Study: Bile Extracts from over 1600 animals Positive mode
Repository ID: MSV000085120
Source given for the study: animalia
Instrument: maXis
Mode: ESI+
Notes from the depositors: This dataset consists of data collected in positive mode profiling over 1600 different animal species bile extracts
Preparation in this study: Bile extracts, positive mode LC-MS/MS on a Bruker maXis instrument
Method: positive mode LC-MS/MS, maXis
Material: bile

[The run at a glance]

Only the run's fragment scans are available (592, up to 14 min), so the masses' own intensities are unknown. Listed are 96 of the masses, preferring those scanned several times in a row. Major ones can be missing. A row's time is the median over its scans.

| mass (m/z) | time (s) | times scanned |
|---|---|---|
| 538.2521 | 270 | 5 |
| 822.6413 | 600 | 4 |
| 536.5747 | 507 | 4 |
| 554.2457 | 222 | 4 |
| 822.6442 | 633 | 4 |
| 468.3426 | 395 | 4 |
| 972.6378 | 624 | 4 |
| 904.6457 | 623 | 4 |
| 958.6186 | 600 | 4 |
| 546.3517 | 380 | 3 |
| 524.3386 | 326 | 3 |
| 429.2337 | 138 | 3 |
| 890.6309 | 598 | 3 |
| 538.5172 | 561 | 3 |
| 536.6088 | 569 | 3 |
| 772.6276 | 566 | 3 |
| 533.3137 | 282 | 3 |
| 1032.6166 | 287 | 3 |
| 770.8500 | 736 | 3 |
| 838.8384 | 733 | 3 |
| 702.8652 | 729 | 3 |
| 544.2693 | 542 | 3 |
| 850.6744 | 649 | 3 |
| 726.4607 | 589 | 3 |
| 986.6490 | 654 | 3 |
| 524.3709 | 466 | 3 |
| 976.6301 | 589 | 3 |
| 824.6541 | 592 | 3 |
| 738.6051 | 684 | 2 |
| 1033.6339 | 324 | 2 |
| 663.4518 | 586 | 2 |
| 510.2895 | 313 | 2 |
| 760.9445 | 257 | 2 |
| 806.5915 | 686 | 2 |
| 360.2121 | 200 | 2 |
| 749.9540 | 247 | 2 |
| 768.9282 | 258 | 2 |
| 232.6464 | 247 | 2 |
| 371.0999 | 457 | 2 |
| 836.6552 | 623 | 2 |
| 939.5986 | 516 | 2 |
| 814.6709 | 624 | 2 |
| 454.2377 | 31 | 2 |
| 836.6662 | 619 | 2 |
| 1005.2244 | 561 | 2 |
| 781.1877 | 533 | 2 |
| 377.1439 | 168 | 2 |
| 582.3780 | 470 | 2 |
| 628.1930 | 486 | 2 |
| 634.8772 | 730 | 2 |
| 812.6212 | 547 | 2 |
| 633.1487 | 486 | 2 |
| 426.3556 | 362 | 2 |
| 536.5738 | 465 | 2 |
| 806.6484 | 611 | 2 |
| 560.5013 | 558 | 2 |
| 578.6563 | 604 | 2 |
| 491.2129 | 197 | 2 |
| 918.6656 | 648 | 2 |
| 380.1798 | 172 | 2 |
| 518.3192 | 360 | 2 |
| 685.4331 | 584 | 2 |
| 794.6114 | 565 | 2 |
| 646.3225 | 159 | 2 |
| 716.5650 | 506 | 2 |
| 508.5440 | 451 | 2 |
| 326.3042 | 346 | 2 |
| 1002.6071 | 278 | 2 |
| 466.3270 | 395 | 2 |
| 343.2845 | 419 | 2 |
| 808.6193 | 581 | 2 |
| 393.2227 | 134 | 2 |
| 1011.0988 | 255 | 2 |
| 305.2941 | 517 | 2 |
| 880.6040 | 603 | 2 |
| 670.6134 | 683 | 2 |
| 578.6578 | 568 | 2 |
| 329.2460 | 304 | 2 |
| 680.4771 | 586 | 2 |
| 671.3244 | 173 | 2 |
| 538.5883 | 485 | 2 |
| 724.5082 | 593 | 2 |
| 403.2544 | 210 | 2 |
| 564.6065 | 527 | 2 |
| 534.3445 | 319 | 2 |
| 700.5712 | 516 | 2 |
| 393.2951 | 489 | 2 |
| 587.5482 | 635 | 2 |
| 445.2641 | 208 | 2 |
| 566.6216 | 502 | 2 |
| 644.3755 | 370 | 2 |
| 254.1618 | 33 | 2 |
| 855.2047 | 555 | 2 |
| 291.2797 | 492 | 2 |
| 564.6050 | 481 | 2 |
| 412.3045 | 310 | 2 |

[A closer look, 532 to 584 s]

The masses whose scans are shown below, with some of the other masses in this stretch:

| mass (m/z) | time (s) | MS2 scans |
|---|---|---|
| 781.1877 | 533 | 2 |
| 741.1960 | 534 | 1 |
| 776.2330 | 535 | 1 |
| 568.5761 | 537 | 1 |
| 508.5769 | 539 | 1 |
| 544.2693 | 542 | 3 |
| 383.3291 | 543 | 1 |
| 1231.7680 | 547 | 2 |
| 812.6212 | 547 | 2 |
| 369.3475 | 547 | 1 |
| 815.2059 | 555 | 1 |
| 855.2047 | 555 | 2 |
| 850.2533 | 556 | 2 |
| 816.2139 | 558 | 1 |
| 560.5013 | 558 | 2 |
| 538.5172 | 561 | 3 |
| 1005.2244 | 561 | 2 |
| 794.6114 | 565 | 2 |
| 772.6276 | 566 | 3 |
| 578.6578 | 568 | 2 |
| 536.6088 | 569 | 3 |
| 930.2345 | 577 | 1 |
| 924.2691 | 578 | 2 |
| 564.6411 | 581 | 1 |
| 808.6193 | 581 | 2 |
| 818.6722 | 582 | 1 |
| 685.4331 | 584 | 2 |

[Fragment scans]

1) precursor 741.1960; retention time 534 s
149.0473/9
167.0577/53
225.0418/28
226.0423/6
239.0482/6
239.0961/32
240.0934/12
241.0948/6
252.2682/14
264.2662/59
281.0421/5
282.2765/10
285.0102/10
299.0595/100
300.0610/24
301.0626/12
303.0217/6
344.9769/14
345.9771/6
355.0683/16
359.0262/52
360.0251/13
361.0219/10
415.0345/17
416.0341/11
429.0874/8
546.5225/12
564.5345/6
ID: Reads as siloxane background ion.

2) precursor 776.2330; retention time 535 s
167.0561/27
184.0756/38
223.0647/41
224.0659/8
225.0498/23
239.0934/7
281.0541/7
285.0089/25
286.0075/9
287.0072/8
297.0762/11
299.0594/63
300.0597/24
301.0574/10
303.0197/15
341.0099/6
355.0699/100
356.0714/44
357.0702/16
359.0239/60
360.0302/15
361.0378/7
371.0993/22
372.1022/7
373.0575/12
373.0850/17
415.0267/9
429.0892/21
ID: Reads as siloxane background ion.

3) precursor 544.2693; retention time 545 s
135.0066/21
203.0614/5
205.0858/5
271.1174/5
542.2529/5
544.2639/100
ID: Candidate ion formulas, none certain: C28H43NNaO6S+ 0.14. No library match.

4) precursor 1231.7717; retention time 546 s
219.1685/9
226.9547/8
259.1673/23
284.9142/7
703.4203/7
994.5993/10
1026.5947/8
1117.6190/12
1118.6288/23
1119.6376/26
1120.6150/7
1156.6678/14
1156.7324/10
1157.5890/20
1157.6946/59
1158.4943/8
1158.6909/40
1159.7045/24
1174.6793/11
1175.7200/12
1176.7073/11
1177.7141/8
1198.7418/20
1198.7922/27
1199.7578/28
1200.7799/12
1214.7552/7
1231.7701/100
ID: Losses from the precursor: NH3 to 1214.7552, C4H8 to 1175.7200. No formula scored well. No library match.

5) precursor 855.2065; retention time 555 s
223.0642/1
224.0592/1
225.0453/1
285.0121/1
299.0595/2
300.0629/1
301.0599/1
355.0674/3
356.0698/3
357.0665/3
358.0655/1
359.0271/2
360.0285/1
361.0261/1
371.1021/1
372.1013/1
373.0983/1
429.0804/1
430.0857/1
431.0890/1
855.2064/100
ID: Best ion formula, uncertain: C42H40NaO18+. This scan alone may not settle the call.
Peak assignments:
- 855.2064 C42H40NaO18+ (precursor)
- 371.1021 C25H16NaO2+
- 359.0271 C13H11O12+
- 355.0674 C15H15O10+

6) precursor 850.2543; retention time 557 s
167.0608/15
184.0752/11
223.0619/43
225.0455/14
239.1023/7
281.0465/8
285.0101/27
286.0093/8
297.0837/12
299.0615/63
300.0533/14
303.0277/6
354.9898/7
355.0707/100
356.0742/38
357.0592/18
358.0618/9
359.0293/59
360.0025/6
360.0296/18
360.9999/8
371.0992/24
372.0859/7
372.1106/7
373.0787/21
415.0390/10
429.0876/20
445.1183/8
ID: Reads as siloxane background ion.

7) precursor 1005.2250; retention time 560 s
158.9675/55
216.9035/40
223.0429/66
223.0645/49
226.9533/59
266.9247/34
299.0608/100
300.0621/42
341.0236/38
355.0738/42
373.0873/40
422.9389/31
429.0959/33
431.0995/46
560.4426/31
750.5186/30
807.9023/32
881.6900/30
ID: Reads as siloxane background ion. This scan alone may not settle the call.

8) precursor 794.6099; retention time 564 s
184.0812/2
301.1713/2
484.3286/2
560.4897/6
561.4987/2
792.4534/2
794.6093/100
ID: Best ion formula, uncertain: C46H85NO7P+. This scan alone may not settle the call.

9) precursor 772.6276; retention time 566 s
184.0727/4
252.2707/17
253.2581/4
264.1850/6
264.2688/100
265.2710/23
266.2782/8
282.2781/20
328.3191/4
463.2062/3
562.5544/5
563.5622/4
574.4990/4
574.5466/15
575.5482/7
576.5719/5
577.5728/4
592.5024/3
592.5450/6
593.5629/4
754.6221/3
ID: Likely formula C44H85NO9 ([M+H]+, ion C44H86NO9+).
Peak assignments:
- 593.5629 C42H73O+
- 592.5450 C41H70NO+
- 576.5719 C38H74NO2+ loss of C6H12O7
- 562.5544 C37H72NO2+
- 328.3191 C20H42NO2+
- 282.2781 C18H36NO+
- 264.2688 C18H34N+
- 252.2707 C17H34N+

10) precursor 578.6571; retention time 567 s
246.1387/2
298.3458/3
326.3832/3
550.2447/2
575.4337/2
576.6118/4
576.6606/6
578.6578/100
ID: Best ion formula, uncertain: C40H84N+.

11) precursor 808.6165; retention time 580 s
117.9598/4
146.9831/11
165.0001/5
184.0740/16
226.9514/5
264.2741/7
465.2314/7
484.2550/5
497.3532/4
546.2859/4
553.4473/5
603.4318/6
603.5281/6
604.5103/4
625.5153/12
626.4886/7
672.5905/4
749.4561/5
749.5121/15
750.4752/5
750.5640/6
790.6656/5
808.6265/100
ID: Best ion formula, uncertain: C47H87NO7P+. This scan alone may not settle the call.

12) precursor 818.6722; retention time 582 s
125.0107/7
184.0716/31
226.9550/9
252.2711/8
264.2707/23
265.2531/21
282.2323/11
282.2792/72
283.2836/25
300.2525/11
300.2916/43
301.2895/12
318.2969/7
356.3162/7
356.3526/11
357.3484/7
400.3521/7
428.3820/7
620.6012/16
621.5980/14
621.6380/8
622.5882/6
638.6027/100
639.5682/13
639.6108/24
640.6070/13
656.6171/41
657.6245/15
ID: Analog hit: HexCer 34:0;O4 | [M+H]+ | delta +84.0939 | +C6H12. 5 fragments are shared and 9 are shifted. Ion C46H92NO10+, neutral C46H91NO10. Treat the relationship as a lead only.
Peak assignments:
- 639.6108 C44H79O2+
- 638.6027 C40H80NO4+ loss of C6H12O6
- 356.3526 C22H46NO2+
- 300.2916 C18H38NO2+
- 282.2792 C18H36NO+
- 265.2531 C18H33O+
- 264.2707 C18H34N+

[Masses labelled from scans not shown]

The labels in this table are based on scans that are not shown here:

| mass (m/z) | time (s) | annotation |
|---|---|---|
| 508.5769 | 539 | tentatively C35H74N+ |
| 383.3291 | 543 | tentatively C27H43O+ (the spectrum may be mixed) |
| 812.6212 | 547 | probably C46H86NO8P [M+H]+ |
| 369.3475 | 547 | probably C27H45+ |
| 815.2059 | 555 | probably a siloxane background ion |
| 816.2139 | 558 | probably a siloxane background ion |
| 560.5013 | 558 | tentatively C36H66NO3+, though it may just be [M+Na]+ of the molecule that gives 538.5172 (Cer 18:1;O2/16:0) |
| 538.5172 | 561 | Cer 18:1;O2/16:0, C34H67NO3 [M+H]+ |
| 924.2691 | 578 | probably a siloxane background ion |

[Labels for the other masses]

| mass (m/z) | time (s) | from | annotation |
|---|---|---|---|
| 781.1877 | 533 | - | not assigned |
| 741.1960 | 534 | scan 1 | probably a siloxane background ion |
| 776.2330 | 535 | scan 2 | probably a siloxane background ion |
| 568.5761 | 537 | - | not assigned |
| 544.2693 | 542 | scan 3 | not assigned |
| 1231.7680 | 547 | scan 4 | not assigned |
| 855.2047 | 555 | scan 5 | tentatively C42H40NaO18+ |
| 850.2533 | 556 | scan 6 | probably a siloxane background ion |
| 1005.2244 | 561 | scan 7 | probably a siloxane background ion |
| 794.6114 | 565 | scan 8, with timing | tentatively C46H85NO7P+, though it may just be [M+Na]+ of the molecule that gives 772.6276 (C44H85NO9) |
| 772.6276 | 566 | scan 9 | probably C44H85NO9 [M+H]+ |
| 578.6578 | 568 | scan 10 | tentatively C40H84N+ |
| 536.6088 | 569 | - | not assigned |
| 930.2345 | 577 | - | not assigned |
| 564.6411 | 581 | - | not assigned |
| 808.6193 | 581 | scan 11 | tentatively C47H87NO7P+ |
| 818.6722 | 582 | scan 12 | probably C46H91NO10 [M+H]+ |
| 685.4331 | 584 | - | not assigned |